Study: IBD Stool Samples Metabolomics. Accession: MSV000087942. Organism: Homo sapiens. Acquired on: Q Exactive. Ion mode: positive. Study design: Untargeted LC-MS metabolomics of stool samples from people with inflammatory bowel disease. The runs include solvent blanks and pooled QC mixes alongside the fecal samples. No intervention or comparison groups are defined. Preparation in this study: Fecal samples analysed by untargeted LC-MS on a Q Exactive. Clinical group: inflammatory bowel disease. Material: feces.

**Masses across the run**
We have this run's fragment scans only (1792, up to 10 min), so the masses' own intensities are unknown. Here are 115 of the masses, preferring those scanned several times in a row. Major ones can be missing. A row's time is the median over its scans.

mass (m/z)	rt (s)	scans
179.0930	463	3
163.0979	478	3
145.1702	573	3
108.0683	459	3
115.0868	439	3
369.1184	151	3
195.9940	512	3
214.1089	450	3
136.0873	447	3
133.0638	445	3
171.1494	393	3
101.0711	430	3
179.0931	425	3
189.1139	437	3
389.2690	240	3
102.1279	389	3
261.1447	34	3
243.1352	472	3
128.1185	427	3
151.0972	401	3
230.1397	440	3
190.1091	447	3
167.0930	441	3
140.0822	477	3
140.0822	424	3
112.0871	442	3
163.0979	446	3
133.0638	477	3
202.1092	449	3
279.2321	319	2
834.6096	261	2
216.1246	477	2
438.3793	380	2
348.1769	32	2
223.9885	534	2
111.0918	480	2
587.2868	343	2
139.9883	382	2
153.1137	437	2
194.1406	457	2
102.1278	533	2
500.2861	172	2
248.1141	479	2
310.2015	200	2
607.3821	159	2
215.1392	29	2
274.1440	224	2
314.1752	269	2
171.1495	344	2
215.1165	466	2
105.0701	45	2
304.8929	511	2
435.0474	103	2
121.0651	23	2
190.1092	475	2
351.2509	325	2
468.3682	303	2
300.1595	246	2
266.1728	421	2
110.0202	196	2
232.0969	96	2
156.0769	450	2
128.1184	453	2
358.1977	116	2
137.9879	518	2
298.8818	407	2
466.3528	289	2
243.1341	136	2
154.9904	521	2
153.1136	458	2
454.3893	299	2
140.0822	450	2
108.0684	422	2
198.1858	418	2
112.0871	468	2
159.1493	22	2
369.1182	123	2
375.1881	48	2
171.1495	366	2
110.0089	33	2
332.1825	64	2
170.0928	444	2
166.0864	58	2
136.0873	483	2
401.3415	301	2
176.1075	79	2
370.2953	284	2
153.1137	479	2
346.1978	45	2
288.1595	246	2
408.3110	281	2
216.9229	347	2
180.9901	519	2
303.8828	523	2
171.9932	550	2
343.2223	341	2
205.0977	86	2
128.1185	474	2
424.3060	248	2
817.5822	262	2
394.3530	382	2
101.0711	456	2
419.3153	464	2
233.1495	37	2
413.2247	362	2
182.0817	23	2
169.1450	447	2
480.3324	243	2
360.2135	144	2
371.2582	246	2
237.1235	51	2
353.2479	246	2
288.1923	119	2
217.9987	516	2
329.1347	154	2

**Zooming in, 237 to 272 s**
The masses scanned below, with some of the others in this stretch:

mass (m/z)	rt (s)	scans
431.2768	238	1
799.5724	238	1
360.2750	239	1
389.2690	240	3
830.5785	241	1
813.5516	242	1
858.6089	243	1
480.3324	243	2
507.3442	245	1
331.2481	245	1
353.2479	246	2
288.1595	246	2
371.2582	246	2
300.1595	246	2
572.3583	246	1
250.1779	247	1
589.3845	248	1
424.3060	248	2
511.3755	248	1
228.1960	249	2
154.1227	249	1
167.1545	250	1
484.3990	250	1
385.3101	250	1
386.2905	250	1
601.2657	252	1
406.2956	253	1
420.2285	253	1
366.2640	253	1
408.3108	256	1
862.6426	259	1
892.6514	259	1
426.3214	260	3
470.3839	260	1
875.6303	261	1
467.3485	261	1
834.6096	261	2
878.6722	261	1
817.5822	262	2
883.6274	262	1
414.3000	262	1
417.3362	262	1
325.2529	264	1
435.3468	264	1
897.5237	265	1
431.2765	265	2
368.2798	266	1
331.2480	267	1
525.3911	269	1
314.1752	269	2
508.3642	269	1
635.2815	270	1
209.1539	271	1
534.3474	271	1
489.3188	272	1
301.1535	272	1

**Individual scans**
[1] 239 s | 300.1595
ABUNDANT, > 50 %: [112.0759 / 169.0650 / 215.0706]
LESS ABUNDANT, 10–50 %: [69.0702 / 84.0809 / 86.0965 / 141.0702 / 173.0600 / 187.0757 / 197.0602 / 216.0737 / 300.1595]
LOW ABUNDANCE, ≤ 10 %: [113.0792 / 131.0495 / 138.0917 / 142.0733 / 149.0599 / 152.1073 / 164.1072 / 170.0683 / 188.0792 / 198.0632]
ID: [M+H]+ of C18H21NO3; best candidate, uncertain: O=C(C=CC=CC=Cc1ccc(O)c(O)c1)N1CCCCC1.
Ranked candidates for C18H21NO3 [M+H]+:
O=C(C=CC=CC=Cc1ccc(O)c(O)c1)N1CCCCC1, p=0.56
not listed, p=0.44
Annotated peaks:
69.0702 C5H9+
84.0809 C5H10N+
86.0965 C5H12N+
112.0759 C6H10NO+
131.0495 C9H7O+
141.0702 C11H9+
149.0599 C9H9O2+
164.1072 C10H14NO+
169.0650 C12H9O+
173.0600 C11H9O2+
187.0757 C12H11O2+
197.0602 C13H9O2+
215.0706 C13H11O3+ loss of C5H11N
300.1595 C18H22NO3+ precursor

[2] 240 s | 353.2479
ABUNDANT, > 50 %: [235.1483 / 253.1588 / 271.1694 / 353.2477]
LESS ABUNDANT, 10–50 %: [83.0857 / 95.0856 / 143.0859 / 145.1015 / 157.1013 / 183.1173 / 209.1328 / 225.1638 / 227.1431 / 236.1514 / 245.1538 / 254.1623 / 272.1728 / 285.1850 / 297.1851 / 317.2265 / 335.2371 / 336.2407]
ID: The ion is C24H33O2+. Likely class: Steroids and steroid derivatives. May be an in-source fragment.
Annotated peaks:
83.0857 C6H11+
95.0856 C7H11+
143.0859 C11H11+
145.1015 C11H13+
157.1013 C12H13+
183.1173 C14H15+
209.1328 C16H17+
225.1638 C17H21+
227.1431 C16H19O+
235.1483 C18H19+
245.1538 C16H21O2+
253.1588 C18H21O+
271.1694 C18H23O2+ loss of C6H10
285.1850 C19H25O2+ loss of C5H8
297.1851 C20H25O2+ loss of C4H8
317.2265 C24H29+ loss of 2 H2O
335.2371 C24H31O+ loss of H2O
353.2477 C24H33O2+ precursor

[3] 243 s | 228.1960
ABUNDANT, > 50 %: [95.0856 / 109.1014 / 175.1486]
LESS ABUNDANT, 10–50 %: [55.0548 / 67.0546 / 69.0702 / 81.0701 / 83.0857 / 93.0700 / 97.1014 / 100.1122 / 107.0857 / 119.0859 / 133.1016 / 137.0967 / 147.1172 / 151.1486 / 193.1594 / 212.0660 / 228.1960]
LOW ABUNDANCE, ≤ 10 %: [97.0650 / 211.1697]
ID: The ion is C13H26NO2+. Likely class: Fatty Acyls.
Annotated peaks:
55.0548 C4H7+
67.0546 C5H7+
69.0702 C5H9+
81.0701 C6H9+
83.0857 C6H11+
93.0700 C7H9+
95.0856 C7H11+
97.0650 C6H9O+
97.1014 C7H13+
100.1122 C6H14N+
107.0857 C8H11+
109.1014 C8H13+
119.0859 C9H11+
133.1016 C10H13+
147.1172 C11H15+
151.1486 C11H19+ loss of C2H7NO2
175.1486 C13H19+ loss of 2 H2O + NH3
193.1594 C13H21O+ loss of H2O + NH3
211.1697 C13H23O2+ loss of NH3
228.1960 C13H26NO2+ precursor

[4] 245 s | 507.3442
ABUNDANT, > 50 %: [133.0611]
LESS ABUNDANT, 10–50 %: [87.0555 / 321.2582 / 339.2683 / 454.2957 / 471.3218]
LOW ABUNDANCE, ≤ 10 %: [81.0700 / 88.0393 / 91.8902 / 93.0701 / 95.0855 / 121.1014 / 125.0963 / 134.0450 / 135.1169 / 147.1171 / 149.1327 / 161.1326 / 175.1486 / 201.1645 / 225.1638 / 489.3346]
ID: Formula C28H46N2O6, ion [M+H]+. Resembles Asn-UDCA (C(CC(N)=O)(NC(=O)CCC(C)C1CCC2C3C(O)CC4CC(O)CCC4(C)C3CCC12C)C(=O)O) but not peak for peak; possibly an isomer. The spectrum does not separate it from Asn-HDCA (CC(CCC(=O)NC(CC(N)=O)C(=O)O)C1CCC2C3CC(O)C4CC(O)CCC4(C)C3CCC12C).
Annotated peaks:
81.0700 C6H9+
87.0555 C3H7N2O+
88.0393 C3H6NO2+
93.0701 C7H9+
95.0855 C7H11+
121.1014 C9H13+
125.0963 C8H13O+
133.0611 C4H9N2O3+
135.1169 C10H15+
147.1171 C11H15+
149.1327 C11H17+
161.1326 C12H17+
175.1486 C13H19+
201.1645 C15H21+
225.1638 C17H21+
339.2683 C24H35O+
454.2957 C28H40NO4+ loss of 2 H2O + NH3
471.3218 C28H43N2O4+ loss of 2 H2O
489.3346 C28H45N2O5+ loss of H2O

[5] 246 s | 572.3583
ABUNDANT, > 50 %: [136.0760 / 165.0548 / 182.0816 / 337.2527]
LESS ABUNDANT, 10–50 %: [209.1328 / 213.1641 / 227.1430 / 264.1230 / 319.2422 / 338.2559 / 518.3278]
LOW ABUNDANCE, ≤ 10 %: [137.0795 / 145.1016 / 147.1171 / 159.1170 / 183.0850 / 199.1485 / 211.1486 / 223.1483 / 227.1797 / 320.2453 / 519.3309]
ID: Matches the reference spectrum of Tyr-CA. Formula C33H49NO7, ion [M+H]+, structure CC(CCC(=O)NC(Cc1ccc(O)cc1)C(=O)O)C1CCC2C3C(O)CC4CC(O)CCC4(C)C3CC(O)C12C.
Annotated peaks:
136.0760 C8H10NO+ tyrosine immonium
145.1016 C11H13+
147.1171 C11H15+
159.1170 C12H15+
165.0548 C9H9O3+ from *C(Cc1ccc(O)cc1)C(=O)O
182.0816 C9H12NO3+ from *NC(Cc1ccc(O)cc1)C(=O)O
199.1485 C15H19+
209.1328 C16H17+
211.1486 C16H19+
213.1641 C16H21+
223.1483 C17H19+
227.1430 C16H19O+
227.1797 C17H23+
264.1230 C14H18NO4+ from *C(C)CCC(=O)NC(Cc1ccc(O)cc1)C(=O)O
319.2422 C24H31+
337.2527 C24H33O+
518.3278 C33H44NO4+ loss of 3 H2O

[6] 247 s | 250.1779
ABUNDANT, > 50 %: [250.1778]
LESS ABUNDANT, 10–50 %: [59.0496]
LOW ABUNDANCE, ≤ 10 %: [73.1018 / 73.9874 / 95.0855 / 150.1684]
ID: [M+Na]+ of C13H25NO2; a weak lead is 13-aminotridec-8-enoic acid, NCCCCC=CCCCCCCC(=O)O or something close to it. Likely class: Fatty Acyls. Another ion of the same compound would help confirm this.
Annotated peaks:
59.0496 C3H7O+
73.1018 C5H13+
95.0855 C7H11+
250.1778 C13H25NNaO2+ precursor

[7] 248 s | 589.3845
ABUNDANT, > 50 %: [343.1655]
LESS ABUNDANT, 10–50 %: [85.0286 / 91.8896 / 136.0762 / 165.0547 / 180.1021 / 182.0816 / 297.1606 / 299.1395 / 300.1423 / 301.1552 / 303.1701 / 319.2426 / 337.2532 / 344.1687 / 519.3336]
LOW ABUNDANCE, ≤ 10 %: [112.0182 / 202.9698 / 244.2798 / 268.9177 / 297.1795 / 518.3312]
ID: Elutes with scan 5, and together they fit one molecule, C33H49NO7, as [M+H]+ there and [M+NH4]+ here. Likely Tyr-CA, CC(CCC(=O)NC(Cc1ccc(O)cc1)C(=O)O)C1CCC2C3C(O)CC4CC(O)CCC4(C)C3CC(O)C12C or a close isomer (C33H49NO7, [M+NH4]+). Likely class: Steroids and steroid derivatives.
Ranked candidates for C33H49NO7 [M+NH4]+:
Tyr-CA, CC(CCC(=O)NC(Cc1ccc(O)cc1)C(=O)O)C1CCC2C3C(O)CC4CC(O)CCC4(C)C3CC(O)C12C, p=0.27
Tyr-aMCA, CC(CCC(=O)NC(Cc1ccc(O)cc1)C(=O)O)C1CCC2C3C(O)C(O)C4CC(O)CCC4(C)C3CCC12C (in silico), p=0.05
not listed, p=0.68
Annotated peaks:
85.0286 C4H5O2+
136.0762 C8H10NO+
165.0547 C9H9O3+
180.1021 C10H14NO2+
182.0816 C9H12NO3+
297.1606 C18H21N2O2+
299.1395 C17H19N2O3+
301.1552 C17H21N2O3+
303.1701 C17H23N2O3+
319.2426 C24H31+
337.2532 C24H33O+
343.1655 C19H23N2O4+
519.3336 C30H47O7+ loss of C3H6N2

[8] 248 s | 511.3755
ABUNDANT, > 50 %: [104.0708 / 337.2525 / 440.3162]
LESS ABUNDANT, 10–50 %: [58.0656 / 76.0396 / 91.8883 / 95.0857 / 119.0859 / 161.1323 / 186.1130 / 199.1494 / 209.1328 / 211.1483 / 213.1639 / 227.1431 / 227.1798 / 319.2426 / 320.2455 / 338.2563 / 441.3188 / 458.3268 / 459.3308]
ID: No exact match. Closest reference: Val-CA, CC(C)C(NC(=O)CCC(C)C1CCC2C3C(O)CC4CC(O)CCC4(C)C3CC(O)C12C)C(=O)O ([M+NH4]+ 525.3898), shifted by -14.0157 (-CH2). Formula C28H47NO6, [M+NH4]+. The scaffold is a hypothesis.
Annotated peaks:
58.0656 C3H8N+
95.0857 C7H11+
104.0708 C4H10NO2+
119.0859 C9H11+
161.1323 C12H17+
186.1130 C9H16NO3+
199.1494 C15H19+
209.1328 C16H17+
211.1483 C16H19+
213.1639 C16H21+
227.1431 C16H19O+
227.1798 C17H23+
440.3162 C28H42NO3+
458.3268 C28H44NO4+ loss of 2 H2O + NH3

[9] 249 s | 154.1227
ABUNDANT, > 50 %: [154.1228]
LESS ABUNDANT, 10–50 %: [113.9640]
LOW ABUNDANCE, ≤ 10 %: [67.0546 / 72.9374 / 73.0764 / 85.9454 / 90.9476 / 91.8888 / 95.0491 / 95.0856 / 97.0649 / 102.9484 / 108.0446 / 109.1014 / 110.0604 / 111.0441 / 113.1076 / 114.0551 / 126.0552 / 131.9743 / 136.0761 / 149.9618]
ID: Best ion formula, uncertain: C9H16NO+. This scan alone may not settle the call.

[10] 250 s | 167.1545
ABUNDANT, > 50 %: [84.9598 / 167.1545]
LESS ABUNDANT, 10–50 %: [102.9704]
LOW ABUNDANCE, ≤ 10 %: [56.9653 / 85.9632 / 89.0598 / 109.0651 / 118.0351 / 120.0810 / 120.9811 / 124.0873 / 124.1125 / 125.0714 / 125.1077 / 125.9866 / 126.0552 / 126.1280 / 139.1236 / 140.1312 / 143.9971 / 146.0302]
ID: Best ion formula, uncertain: C10H19N2+. The call may need more than this one scan. Some main peaks are unassigned, so the spectrum may be mixed.

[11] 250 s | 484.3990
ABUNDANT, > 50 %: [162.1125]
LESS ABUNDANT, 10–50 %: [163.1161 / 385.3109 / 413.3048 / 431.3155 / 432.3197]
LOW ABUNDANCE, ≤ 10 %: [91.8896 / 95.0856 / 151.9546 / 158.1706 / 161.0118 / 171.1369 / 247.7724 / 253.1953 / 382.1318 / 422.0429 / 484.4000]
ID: Low-mass fragments fit 162.1125 C7H16NO3+, 95.0856 C7H11+.

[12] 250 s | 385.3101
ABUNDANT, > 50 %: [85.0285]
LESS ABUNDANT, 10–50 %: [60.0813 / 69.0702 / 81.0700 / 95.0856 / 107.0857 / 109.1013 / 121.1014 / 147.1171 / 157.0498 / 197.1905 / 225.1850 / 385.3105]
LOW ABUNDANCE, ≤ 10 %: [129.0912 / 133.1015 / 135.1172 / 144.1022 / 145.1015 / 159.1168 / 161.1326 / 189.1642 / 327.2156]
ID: The ion is C26H41O2+.
Annotated peaks:
69.0702 C5H9+
81.0700 C6H9+
85.0285 C4H5O2+
95.0856 C7H11+
107.0857 C8H11+
109.1013 C8H13+
121.1014 C9H13+
129.0912 C7H13O2+
133.1015 C10H13+
135.1172 C10H15+
145.1015 C11H13+
147.1171 C11H15+
159.1168 C12H15+
161.1326 C12H17+
189.1642 C14H21+
197.1905 C13H25O+
225.1850 C14H25O2+
385.3105 C26H41O2+ precursor

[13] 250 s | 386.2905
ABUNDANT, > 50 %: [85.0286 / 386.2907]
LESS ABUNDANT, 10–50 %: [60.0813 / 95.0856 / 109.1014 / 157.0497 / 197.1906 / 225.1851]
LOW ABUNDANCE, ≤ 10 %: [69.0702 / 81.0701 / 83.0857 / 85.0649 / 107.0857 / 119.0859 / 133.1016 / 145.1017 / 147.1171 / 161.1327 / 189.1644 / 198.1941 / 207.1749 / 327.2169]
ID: acylcarnitine; CAR 14:1;O; C21H39NO5; [M+H]+.
Annotated peaks:
60.0813 C3H10N+
69.0702 C5H9+
81.0701 C6H9+
83.0857 C6H11+
85.0286 C4H5O2+
85.0649 C5H9O+
95.0856 C7H11+
107.0857 C8H11+
109.1014 C8H13+
119.0859 C9H11+
133.1016 C10H13+
145.1017 C11H13+
147.1171 C11H15+
157.0497 C7H9O4+
161.1327 C12H17+
189.1644 C14H21+
197.1906 C13H25O+
207.1749 C14H23O+
225.1851 C14H25O2+
327.2169 C18H31O5+ loss of C3H9N
386.2907 C21H40NO5+ precursor

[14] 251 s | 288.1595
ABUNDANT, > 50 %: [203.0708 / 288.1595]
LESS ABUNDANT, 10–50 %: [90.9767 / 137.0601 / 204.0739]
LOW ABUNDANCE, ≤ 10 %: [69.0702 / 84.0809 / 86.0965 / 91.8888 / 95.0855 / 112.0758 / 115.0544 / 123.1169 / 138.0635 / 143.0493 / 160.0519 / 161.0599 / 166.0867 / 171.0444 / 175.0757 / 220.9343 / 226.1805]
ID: The ion is C17H22NO3+. Likely class: Phenols.
Annotated peaks:
84.0809 C5H10N+
112.0758 C6H10NO+
137.0601 C8H9O2+
166.0867 C9H12NO2+
175.0757 C11H11O2+
203.0708 C12H11O3+ loss of C5H11N
288.1595 C17H22NO3+ precursor

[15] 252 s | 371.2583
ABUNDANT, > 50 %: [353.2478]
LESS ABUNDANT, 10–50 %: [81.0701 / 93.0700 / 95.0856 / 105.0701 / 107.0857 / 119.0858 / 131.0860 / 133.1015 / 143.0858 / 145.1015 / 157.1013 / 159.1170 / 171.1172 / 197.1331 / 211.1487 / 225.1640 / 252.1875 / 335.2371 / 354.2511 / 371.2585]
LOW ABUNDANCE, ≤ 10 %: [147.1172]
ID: The ion is C24H35O3+. Likely class: Steroids and steroid derivatives. May be an in-source fragment.
Annotated peaks:
81.0701 C6H9+
93.0700 C7H9+
95.0856 C7H11+
105.0701 C8H9+
107.0857 C8H11+
119.0858 C9H11+
131.0860 C10H11+
133.1015 C10H13+
143.0858 C11H11+
145.1015 C11H13+
147.1172 C11H15+
157.1013 C12H13+
159.1170 C12H15+
171.1172 C13H15+
197.1331 C15H17+
211.1487 C16H19+
225.1640 C17H21+
252.1875 C19H24+•
335.2371 C24H31O+ loss of 2 H2O
353.2478 C24H33O2+ loss of H2O
371.2585 C24H35O3+ precursor

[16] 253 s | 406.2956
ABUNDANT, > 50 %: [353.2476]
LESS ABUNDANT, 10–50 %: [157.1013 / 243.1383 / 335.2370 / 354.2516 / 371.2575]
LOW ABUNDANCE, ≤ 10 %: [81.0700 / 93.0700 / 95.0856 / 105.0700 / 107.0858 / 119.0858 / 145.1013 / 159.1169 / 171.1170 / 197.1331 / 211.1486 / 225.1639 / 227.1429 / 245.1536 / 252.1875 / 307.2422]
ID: [M+NH4]+ of C24H36O4; a weak lead is 3,12-Diketocholanic acid, CC(CCC(=O)O)C1CCC2C3CCC4CC(=O)CCC4(C)C3CC(=O)C12C or something close to it. This scan alone may not settle the call.
Ranked candidates for C24H36O4 [M+NH4]+:
3,12-Diketocholanic acid, CC(CCC(=O)O)C1CCC2C3CCC4CC(=O)CCC4(C)C3CC(=O)C12C, p=0.39
3,6-Diketocholanic acid, CC(CCC(=O)O)C1CCC2C3CC(=O)C4CC(=O)CCC4(C)C3CCC12C, p=0.05
not listed, p=0.56
Annotated peaks:
81.0700 C6H9+
93.0700 C7H9+
95.0856 C7H11+
105.0700 C8H9+
107.0858 C8H11+
119.0858 C9H11+
145.1013 C11H13+
157.1013 C12H13+
159.1169 C12H15+
171.1170 C13H15+
197.1331 C15H17+
211.1486 C16H19+
245.1536 C16H21O2+
307.2422 C23H31+
335.2370 C24H31O+
353.2476 C24H33O2+ loss of 2 H2O + NH3
371.2575 C24H35O3+ loss of H2O + NH3

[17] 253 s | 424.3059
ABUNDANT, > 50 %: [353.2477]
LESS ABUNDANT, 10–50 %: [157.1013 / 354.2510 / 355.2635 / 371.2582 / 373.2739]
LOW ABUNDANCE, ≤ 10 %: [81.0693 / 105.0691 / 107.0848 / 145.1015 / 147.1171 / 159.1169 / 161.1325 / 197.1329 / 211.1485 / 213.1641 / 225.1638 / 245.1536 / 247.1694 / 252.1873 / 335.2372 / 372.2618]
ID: The ion is C24H42NO5+. Likely class: Steroids and steroid derivatives.
Annotated peaks:
81.0693 C6H9+
105.0691 C8H9+
107.0848 C8H11+
145.1015 C11H13+
147.1171 C11H15+
157.1013 C12H13+
159.1169 C12H15+
161.1325 C12H17+
197.1329 C15H17+
211.1485 C16H19+
213.1641 C16H21+
225.1638 C17H21+
247.1694 C16H23O2+
335.2372 C24H31O+
353.2477 C24H33O2+
371.2582 C24H35O3+ loss of 2 H2O + NH3

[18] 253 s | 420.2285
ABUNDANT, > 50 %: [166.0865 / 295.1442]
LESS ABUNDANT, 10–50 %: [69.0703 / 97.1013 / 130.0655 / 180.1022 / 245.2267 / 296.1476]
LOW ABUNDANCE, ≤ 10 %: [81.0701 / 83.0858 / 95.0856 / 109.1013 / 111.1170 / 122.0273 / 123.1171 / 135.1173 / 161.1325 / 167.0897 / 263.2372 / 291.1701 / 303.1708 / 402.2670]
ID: C25H30N3O3+; most likely C25H29N3O3 as [M+H]+. No structure assigned.
Annotated peaks:
69.0703 C5H9+
81.0701 C6H9+
83.0858 C6H11+
95.0856 C7H11+
97.1013 C7H13+
109.1013 C8H13+
111.1170 C8H15+
123.1171 C9H15+
130.0655 C9H8N+
135.1173 C10H15+
161.1325 C12H17+
166.0865 C9H12NO2+
180.1022 C10H14NO2+
291.1701 C16H23N2O3+
295.1442 C18H19N2O2+
303.1708 C17H23N2O3+

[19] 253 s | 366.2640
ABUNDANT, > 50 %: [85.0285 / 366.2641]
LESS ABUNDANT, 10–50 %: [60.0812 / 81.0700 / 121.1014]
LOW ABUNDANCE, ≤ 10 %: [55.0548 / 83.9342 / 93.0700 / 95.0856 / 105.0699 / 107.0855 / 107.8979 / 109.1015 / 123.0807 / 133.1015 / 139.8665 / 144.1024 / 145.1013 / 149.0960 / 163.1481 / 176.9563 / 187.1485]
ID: The ion is C21H36NO4+. Likely class: Fatty Acyls.
Annotated peaks:
60.0812 C3H10N+
81.0700 C6H9+
85.0285 C4H5O2+
93.0700 C7H9+
95.0856 C7H11+
105.0699 C8H9+
107.0855 C8H11+
109.1015 C8H13+
121.1014 C9H13+
123.0807 C8H11O+
133.1015 C10H13+
144.1024 C7H14NO2+
149.0960 C10H13O+
163.1481 C12H19+
187.1485 C14H19+
366.2641 C21H36NO4+ precursor

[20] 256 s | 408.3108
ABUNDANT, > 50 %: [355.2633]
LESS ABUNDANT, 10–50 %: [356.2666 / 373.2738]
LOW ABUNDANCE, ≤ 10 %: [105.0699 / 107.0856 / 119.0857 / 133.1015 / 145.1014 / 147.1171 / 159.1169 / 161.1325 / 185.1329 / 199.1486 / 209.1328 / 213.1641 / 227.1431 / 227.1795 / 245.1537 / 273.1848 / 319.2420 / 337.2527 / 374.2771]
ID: [M+NH4]+ of C24H38O4; a weak lead is 7alpha-hydroxy-3-oxo-5beta-cholan-24-oate, CC(CCC(=O)O)C1CCC2C3C(O)CC4CC(=O)CCC4(C)C3CCC12C or something close to it. Likely class: Steroids and steroid derivatives.
Annotated peaks:
145.1014 C11H13+
159.1169 C12H15+
199.1486 C15H19+
213.1641 C16H21+
319.2420 C24H31+
337.2527 C24H33O+
355.2633 C24H35O2+ loss of 2 H2O + NH3
373.2738 C24H37O3+ loss of H2O + NH3

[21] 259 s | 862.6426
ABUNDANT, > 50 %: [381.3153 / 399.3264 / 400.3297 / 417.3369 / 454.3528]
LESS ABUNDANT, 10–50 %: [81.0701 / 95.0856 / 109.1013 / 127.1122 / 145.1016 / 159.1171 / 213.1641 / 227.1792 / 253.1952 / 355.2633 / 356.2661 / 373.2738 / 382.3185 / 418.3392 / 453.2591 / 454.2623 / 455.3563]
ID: Low-mass fragments fit 159.1171 C12H15+, 145.1016 C11H13+, 127.1122 C8H15O+, 109.1013 C8H13+, 95.0856 C7H11+, 81.0701 C6H9+.

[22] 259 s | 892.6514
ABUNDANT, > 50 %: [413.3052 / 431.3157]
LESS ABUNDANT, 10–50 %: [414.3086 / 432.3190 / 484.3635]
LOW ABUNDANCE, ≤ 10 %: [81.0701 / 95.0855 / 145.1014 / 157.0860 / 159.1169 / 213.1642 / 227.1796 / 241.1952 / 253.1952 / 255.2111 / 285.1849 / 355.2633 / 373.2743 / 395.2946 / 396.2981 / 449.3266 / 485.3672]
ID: Low-mass fragments fit 159.1169 C12H15+, 145.1014 C11H13+.

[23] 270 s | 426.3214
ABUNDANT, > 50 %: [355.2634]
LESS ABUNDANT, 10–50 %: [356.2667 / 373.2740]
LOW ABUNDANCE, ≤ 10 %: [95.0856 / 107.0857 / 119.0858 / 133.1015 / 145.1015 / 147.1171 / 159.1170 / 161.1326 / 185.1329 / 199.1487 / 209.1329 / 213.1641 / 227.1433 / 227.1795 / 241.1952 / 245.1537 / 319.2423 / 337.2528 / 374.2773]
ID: Level 2: cholic acid | C24H40O5 | [M+NH4]+ | CC(CCC(=O)O)C1CCC2C3C(O)CC4CC(O)CCC4(C)C3CC(O)C12C. Belongs to Steroids and steroid derivatives.
Annotated peaks:
95.0856 C7H11+
107.0857 C8H11+
119.0858 C9H11+
133.1015 C10H13+
145.1015 C11H13+
147.1171 C11H15+
159.1170 C12H15+
161.1326 C12H17+
185.1329 C14H17+
199.1487 C15H19+
209.1329 C16H17+
213.1641 C16H21+
227.1433 C16H19O+
227.1795 C17H23+
337.2528 C24H33O+
355.2634 C24H35O2+
373.2740 C24H37O3+ loss of 2 H2O + NH3

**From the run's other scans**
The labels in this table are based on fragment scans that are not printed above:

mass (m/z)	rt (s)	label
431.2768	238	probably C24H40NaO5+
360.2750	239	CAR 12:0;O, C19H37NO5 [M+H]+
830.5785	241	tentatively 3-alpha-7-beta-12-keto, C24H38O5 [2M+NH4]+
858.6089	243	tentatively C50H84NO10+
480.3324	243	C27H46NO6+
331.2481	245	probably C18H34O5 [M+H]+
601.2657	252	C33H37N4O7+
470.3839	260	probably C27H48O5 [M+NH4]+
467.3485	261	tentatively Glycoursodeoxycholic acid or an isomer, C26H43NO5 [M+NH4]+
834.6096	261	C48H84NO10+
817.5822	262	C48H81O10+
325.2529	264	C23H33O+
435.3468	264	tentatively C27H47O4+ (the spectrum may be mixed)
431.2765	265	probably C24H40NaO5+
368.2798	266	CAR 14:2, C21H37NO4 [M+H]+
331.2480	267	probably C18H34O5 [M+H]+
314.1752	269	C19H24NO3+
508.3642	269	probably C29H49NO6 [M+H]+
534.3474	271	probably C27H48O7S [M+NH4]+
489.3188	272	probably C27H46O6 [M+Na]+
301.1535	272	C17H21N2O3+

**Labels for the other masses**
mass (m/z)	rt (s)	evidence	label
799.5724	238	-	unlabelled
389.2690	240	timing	probably [M+H-H2O]+ of the molecule that gives 830.5785 (tentatively 3-alpha-7-beta-12-keto)
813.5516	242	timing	probably [2M+H]+ of the molecule that gives 830.5785 (tentatively 3-alpha-7-beta-12-keto)
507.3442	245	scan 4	tentatively Asn-UDCA or an isomer, C28H46N2O6 [M+H]+
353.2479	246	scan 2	C24H33O2+
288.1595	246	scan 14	C17H22NO3+
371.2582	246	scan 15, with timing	probably [M+H-2H2O]+ of the molecule that gives 830.5785 (tentatively 3-alpha-7-beta-12-keto)
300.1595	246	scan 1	tentatively O=C(C=CC=CC=Cc1ccc(O)c(O)c1)N1CCCCC1, C18H21NO3 [M+H]+
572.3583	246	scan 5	putatively Tyr-CA, C33H49NO7 [M+H]+
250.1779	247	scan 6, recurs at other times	tentatively 13-aminotridec-8-enoic acid or an isomer, C13H25NO2 [M+Na]+ (perhaps background, or a peak's tail)
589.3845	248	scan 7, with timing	probably [M+NH4]+ of the molecule that gives 572.3583 (putatively Tyr-CA)
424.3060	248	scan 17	C24H42NO5+
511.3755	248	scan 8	probably C28H47NO6 [M+NH4]+
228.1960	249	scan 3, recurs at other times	C13H26NO2+ (perhaps background, or a peak's tail)
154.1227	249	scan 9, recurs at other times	tentatively C9H16NO+ (perhaps background, or a peak's tail)
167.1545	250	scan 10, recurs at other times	tentatively C10H19N2+ (the spectrum may be mixed) (perhaps background, or a peak's tail)
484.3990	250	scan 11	unlabelled
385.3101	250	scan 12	C26H41O2+
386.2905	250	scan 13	CAR 14:1;O, C21H39NO5 [M+H]+
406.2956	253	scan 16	tentatively 3,12-Diketocholanic acid or an isomer, C24H36O4 [M+NH4]+
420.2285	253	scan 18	probably C25H29N3O3 [M+H]+
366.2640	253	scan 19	C21H36NO4+
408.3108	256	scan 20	tentatively 7alpha-hydroxy-3-oxo-5beta-cholan-24-oate or an isomer, C24H38O4 [M+NH4]+
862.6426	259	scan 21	unlabelled
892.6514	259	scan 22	unlabelled
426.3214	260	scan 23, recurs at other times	putatively cholic acid, C24H40O5 [M+NH4]+ (perhaps background, or a peak's tail)
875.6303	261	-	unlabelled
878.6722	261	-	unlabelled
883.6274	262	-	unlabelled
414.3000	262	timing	probably [M+H-2H2O]+ of the molecule that gives 467.3485 (tentatively Glycoursodeoxycholic acid or an isomer)
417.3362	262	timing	probably [M+H-2H2O]+ of the molecule that gives 470.3839 (C27H48O5)
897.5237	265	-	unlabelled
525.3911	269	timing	probably [M+NH4]+ of the molecule that gives 508.3642 (C29H49NO6)
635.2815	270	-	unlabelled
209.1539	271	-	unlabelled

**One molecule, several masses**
- At 241 s, 4 masses probably come from one molecule, tentatively 3-alpha-7-beta-12-keto (C24H38O5): 830.5785 [2M+NH4]+, 389.2690 [M+H-H2O]+, 371.2582 [M+H-2H2O]+ and 813.5516 [2M+H]+.
- At 246 s, 2 masses probably come from one molecule, putatively Tyr-CA (C33H49NO7): 572.3583 [M+H]+ and 589.3845 [M+NH4]+.
- At 260 s, 2 masses probably come from one molecule, C27H48O5: 470.3839 [M+NH4]+ and 417.3362 [M+H-2H2O]+.
- At 261 s, 2 masses probably come from one molecule, tentatively Glycoursodeoxycholic acid or an isomer (C26H43NO5): 467.3485 [M+NH4]+ and 414.3000 [M+H-2H2O]+.
- At 269 s, 2 masses probably come from one molecule, C29H49NO6: 508.3642 [M+H]+ and 525.3911 [M+NH4]+.